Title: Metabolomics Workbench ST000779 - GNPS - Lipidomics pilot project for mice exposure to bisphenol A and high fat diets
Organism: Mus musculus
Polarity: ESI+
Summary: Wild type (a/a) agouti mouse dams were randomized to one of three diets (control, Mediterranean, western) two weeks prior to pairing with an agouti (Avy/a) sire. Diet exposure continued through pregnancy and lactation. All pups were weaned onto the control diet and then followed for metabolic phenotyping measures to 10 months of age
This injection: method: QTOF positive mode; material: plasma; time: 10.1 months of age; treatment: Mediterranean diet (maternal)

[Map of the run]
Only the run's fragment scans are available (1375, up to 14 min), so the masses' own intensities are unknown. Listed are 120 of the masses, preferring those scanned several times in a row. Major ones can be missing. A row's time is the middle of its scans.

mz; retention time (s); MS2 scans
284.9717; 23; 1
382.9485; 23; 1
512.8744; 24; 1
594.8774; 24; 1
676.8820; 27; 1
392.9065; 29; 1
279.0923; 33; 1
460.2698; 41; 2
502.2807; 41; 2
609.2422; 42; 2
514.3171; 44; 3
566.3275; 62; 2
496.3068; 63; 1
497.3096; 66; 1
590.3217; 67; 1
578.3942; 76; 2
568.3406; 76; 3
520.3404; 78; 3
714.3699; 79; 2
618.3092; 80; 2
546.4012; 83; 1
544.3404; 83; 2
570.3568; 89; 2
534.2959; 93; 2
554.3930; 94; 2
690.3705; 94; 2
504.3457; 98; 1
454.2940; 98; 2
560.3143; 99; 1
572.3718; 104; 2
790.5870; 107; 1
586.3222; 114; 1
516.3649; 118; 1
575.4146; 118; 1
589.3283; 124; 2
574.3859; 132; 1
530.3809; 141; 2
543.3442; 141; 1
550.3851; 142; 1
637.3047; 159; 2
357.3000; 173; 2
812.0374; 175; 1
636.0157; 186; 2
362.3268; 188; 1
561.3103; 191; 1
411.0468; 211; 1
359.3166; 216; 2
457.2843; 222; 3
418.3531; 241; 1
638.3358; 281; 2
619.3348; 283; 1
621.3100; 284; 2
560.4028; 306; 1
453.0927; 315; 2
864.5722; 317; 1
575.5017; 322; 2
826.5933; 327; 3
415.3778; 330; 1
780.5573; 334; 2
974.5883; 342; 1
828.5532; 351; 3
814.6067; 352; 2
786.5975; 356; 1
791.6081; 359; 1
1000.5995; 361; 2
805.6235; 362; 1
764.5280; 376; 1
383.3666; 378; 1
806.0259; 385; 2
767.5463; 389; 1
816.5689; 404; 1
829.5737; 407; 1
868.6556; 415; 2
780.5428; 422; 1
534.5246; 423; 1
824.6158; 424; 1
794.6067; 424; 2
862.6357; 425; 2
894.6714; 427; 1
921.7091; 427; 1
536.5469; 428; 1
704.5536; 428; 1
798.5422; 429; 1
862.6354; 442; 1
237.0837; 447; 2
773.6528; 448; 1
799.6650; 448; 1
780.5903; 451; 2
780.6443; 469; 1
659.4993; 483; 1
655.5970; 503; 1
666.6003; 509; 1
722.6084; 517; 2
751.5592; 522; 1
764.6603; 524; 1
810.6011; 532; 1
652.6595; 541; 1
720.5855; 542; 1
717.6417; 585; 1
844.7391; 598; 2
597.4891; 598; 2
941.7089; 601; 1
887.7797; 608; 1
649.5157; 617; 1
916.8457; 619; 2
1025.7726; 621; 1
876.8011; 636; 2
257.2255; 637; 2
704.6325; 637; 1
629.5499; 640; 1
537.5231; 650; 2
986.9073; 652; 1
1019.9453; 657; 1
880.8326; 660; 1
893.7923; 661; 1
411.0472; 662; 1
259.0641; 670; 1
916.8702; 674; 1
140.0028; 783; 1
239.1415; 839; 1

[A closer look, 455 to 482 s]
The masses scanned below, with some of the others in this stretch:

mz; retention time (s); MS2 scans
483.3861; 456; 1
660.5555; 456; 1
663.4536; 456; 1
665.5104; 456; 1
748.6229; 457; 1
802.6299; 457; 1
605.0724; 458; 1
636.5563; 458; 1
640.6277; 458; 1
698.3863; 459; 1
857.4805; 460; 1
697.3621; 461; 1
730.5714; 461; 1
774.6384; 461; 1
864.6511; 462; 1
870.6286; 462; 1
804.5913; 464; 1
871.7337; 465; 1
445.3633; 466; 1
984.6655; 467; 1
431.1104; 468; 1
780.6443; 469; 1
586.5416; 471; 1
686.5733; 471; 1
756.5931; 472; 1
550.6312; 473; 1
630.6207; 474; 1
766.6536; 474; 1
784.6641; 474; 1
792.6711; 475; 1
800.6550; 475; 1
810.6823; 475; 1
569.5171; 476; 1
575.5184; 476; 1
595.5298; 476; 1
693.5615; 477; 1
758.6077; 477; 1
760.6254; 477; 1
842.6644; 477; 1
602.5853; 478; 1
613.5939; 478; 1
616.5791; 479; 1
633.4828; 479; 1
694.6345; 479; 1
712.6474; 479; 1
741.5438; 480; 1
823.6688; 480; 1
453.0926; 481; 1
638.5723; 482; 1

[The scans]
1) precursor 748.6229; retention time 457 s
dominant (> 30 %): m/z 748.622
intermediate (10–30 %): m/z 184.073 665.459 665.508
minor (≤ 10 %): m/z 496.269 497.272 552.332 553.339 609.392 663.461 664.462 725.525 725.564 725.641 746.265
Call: Lipid: PC O-34:0 (C42H86NO7P, [M+H]+).
Peak assignments: 748.622 = C42H87NO7P+ (precursor) | 184.073 = C5H15NO4P+

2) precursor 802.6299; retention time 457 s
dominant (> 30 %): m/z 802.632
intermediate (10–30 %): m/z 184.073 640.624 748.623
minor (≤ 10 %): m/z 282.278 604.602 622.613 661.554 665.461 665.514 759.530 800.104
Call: Lipid: PC 37:1 (C45H88NO8P, [M+H]+). Sum composition; the individual chains are not resolved.
Peak assignments: 802.632 = C45H89NO8P+ (precursor) | 748.623 = C42H87NO7P+ loss of C3H2O | 665.514 = C36H74O8P+ | 661.554 = C38H78O6P+ | 640.624 = C40H82NO4+ | 622.613 = C40H80NO3+ | 184.073 = C5H15NO4P+

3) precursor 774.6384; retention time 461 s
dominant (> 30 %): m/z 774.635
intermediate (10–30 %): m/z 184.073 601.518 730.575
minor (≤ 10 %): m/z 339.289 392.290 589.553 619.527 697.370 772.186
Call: Lipid: PC O-36:1 (C44H88NO7P, [M+H]+).
Peak assignments: 774.635 = C44H89NO7P+ (precursor) | 730.575 = C41H81NO7P+ loss of C3H8 | 589.553 = C39H73O3+ | 339.289 = C21H39O3+ | 184.073 = C5H15NO4P+

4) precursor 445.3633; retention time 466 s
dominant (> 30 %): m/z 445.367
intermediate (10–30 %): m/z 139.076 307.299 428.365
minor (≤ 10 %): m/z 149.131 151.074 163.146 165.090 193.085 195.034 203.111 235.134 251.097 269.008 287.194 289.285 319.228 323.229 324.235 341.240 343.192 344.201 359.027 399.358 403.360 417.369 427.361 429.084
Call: Precursor loses CO to 417.369, CH2O2 to 399.358.

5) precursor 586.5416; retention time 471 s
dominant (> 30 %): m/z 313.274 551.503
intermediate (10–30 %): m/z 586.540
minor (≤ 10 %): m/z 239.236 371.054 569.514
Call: [M+NH4]+ of DG 16:0_16:0, C35H68O5 (rule-based lipid annotation). The spectrum gives chain length, not branching or attachment site.
Peak assignments: 586.540 = C35H72NO5+ (precursor) | 569.514 = C35H69O5+ loss of NH3 | 551.503 = C35H67O4+ loss of H2O + NH3 | 313.274 = C19H37O3+

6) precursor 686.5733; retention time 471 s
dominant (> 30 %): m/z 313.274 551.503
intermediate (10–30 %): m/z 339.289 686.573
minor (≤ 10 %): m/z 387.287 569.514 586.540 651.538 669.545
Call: Tentative composition C43H76NO5+.
Peak assignments: 686.573 = C43H76NO5+ (precursor) | 586.540 = C35H72NO5+ | 551.503 = C35H67O4+ | 339.289 = C21H39O3+ | 313.274 = C19H37O3+

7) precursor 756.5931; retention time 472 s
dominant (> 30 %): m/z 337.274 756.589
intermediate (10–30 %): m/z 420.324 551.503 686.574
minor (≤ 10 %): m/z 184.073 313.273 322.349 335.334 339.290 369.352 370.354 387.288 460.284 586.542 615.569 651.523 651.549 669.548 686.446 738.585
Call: Composition C43H83NO7P+; not identified further. Likely class: Glycerophospholipids.
Peak assignments: 756.589 = C43H83NO7P+ (precursor) | 615.569 = C41H75O3+ | 551.503 = C35H67O4+ | 460.284 = C23H43NO6P+ | 420.324 = C22H47NO4P+ | 339.290 = C21H39O3+ | 337.274 = C21H37O3+ | 313.273 = C19H37O3+ | 184.073 = C5H15NO4P+

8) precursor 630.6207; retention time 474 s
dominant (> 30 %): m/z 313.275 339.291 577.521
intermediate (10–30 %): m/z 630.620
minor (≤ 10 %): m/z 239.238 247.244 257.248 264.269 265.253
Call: Tentative composition C42H80NO2+. This scan alone may not settle the call.

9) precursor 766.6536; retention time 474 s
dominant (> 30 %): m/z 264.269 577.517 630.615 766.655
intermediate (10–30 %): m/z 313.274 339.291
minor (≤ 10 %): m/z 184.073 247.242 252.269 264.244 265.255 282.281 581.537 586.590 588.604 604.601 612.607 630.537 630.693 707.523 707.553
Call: Probably HexCer 40:1;O2, C46H89NO8, as [M+H-H2O]+. This scan alone may not settle the call.
Peak assignments: 766.655 = C46H88NO7+ (precursor) | 612.607 = C42H78NO+ | 604.601 = C40H78NO2+ | 586.590 = C40H76NO+ | 577.517 = C37H69O4+ | 339.291 = C21H39O3+ | 313.274 = C19H37O3+ | 282.281 = C18H36NO+ | 264.269 = C18H34N+ | 252.269 = C17H34N+

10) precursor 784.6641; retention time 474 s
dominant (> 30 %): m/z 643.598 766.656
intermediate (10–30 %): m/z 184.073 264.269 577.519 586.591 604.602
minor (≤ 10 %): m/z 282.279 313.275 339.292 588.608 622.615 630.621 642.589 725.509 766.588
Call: Appears at about the same time as scan 9, and the two masses fit one molecule, C46H89NO8, as [M+H-H2O]+ there and [M+H]+ here. [M+H]+ of HexCer 40:1;O2, C46H89NO8.
Peak assignments: 766.656 = C46H88NO7+ loss of H2O | 630.621 = C42H80NO2+ | 604.602 = C40H78NO2+ | 586.591 = C40H76NO+ | 577.519 = C37H69O4+ | 313.275 = C19H37O3+ | 264.269 = C18H34N+

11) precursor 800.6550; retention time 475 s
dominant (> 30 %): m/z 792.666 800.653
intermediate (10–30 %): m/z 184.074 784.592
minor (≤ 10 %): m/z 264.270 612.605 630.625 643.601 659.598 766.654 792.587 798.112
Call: Level 3: PC O-38:2 | C46H90NO7P | [M+H]+.
Peak assignments: 800.653 = C46H91NO7P+ (precursor) | 643.601 = C43H79O3+ | 264.270 = C18H34N+ | 184.074 = C5H15NO4P+

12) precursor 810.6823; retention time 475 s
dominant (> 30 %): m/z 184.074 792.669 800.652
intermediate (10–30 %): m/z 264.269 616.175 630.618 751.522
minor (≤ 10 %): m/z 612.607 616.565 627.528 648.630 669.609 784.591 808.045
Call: Precursor loses H2O to 792.669, C6H12O6 to 630.618.

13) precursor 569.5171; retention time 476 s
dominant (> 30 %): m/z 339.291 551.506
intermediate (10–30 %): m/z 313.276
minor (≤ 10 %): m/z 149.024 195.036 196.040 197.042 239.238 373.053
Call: Appears at about the same time as scan 5, and together they fit one molecule, C35H68O5, as [M+NH4]+ there and [M+H]+ here. So this ion is probably C35H69O5+.
Peak assignments: 551.506 = C35H67O4+ loss of H2O | 339.291 = C21H39O3+ | 313.276 = C19H37O3+

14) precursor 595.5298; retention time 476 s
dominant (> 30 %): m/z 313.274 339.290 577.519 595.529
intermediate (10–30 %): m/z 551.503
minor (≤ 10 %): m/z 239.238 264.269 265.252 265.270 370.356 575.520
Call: Tentative composition C37H71O5+.
Peak assignments: 595.529 = C37H71O5+ (precursor) | 577.519 = C37H69O4+ loss of H2O | 551.503 = C35H67O4+ loss of C2H4O | 339.290 = C21H39O3+ | 313.274 = C19H37O3+

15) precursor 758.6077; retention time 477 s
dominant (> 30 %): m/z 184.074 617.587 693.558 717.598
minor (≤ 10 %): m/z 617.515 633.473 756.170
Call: Tentative composition C43H85NO7P+. This scan alone may not settle the call.
Peak assignments: 693.558 = C42H78O5P+ | 617.587 = C41H77O3+ | 184.074 = C5H15NO4P+

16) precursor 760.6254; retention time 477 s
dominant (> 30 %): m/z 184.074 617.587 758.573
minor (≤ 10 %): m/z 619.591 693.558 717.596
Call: Lipid: PC O-35:1 (C43H86NO7P, [M+H]+).
Peak assignments: 693.558 = C42H78O5P+ | 617.587 = C41H77O3+ | 184.074 = C5H15NO4P+

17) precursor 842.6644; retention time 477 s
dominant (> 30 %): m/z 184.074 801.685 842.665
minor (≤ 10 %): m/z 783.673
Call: Lipid: PC 40:2 (C48H92NO8P, [M+H]+). Sum composition; the individual chains are not resolved.
Peak assignments: 842.665 = C48H93NO8P+ (precursor) | 184.074 = C5H15NO4P+

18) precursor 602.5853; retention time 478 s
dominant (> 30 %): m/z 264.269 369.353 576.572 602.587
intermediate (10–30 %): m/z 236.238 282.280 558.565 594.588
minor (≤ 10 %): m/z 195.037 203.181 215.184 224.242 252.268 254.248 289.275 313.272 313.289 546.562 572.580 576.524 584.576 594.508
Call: ceramide; Cer 18:1;O2/22:1; C40H77NO3; [M+H-H2O]+. Double-bond positions are not determined.
Peak assignments: 602.587 = C40H76NO2+ (precursor) | 584.576 = C40H74NO+ loss of H2O | 576.572 = C38H74NO2+ loss of C2H2 | 558.565 = C38H72NO+ loss of C2H4O | 282.280 = C18H36NO+ | 264.269 = C18H34N+ | 254.248 = C16H32NO+ | 252.268 = C17H34N+ | 236.238 = C16H30N+

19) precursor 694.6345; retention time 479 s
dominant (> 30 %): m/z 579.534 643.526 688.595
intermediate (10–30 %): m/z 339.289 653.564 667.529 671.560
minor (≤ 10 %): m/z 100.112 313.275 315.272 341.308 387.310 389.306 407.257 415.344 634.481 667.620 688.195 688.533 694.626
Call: Tentative composition C43H84NO5+. Another ion of the same compound would help confirm this.

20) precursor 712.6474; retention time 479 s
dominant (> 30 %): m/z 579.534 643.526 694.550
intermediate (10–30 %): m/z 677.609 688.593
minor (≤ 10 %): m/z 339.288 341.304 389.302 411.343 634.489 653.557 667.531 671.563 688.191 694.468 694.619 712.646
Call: Ion C43H86NO6+, likely [M+NH4]+ of C43H82O6; structure open. Much of the strong signal is not assigned to this ion.

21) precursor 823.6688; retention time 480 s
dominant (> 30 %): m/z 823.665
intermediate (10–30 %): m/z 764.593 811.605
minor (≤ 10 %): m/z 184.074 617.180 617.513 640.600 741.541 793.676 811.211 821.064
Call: Ion C46H93N2NaO6P+, likely [M+Na]+ of C46H93N2O6P; structure open.
Peak assignments: 823.665 = C46H93N2NaO6P+ (precursor) | 764.593 = C43H84NNaO6P+ loss of C3H9N

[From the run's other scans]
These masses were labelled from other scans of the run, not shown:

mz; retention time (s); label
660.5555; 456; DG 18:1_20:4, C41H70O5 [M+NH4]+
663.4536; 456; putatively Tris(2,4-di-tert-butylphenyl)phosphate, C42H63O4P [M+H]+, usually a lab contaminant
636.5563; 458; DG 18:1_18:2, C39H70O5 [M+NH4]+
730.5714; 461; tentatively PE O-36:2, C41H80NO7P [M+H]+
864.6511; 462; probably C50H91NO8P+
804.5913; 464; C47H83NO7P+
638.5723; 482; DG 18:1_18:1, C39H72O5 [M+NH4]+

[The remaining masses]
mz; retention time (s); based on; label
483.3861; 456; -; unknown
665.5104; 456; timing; probably [M+Na]+ of the molecule that gives 660.5555 (DG 18:1_20:4)
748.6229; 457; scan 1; PC O-34:0, C42H86NO7P [M+H]+
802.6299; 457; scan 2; PC 37:1, C45H88NO8P [M+H]+
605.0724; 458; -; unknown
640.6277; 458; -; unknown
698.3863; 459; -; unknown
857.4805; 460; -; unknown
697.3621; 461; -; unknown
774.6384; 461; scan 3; PC O-36:1, C44H88NO7P [M+H]+
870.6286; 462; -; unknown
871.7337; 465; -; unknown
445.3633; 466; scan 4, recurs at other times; unknown (perhaps background, or a peak's tail)
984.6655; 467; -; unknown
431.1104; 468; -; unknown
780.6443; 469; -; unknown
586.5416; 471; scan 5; DG 16:0_16:0, C35H68O5 [M+NH4]+
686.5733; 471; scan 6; tentatively C43H76NO5+
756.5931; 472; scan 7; C43H83NO7P+
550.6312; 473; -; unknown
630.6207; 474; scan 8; tentatively C42H80NO2+
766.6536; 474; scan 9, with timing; probably [M+H-H2O]+ of the molecule that gives 784.6641 (HexCer 40:1;O2)
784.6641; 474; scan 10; HexCer 40:1;O2, C46H89NO8 [M+H]+
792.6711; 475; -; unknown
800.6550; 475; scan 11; PC O-38:2, C46H90NO7P [M+H]+
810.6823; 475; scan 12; unknown
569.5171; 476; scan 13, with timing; probably [M+H]+ of the molecule that gives 586.5416 (DG 16:0_16:0)
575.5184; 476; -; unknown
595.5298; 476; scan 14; tentatively C37H71O5+
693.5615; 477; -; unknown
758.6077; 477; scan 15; tentatively C43H85NO7P+
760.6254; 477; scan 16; PC O-35:1, C43H86NO7P [M+H]+
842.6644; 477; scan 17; PC 40:2, C48H92NO8P [M+H]+
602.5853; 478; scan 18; Cer 18:1;O2/22:1, C40H77NO3 [M+H-H2O]+
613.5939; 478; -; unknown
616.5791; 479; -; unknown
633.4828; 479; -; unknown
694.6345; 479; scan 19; tentatively C43H84NO5+
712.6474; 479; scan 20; probably C43H82O6 [M+NH4]+ (the spectrum may be mixed)
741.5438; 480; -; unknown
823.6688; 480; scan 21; probably C46H93N2O6P [M+Na]+
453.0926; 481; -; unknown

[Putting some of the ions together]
- At 456 s, 2 masses probably come from one molecule, DG 18:1_20:4 (C41H70O5): 660.5555 [M+NH4]+ and 665.5104 [M+Na]+.
- At 471 s, 2 masses probably come from one molecule, DG 16:0_16:0 (C35H68O5): 586.5416 [M+NH4]+ and 569.5171 [M+H]+.
- At 474 s, 2 masses probably come from one molecule, HexCer 40:1;O2 (C46H89NO8): 784.6641 [M+H]+ and 766.6536 [M+H-H2O]+.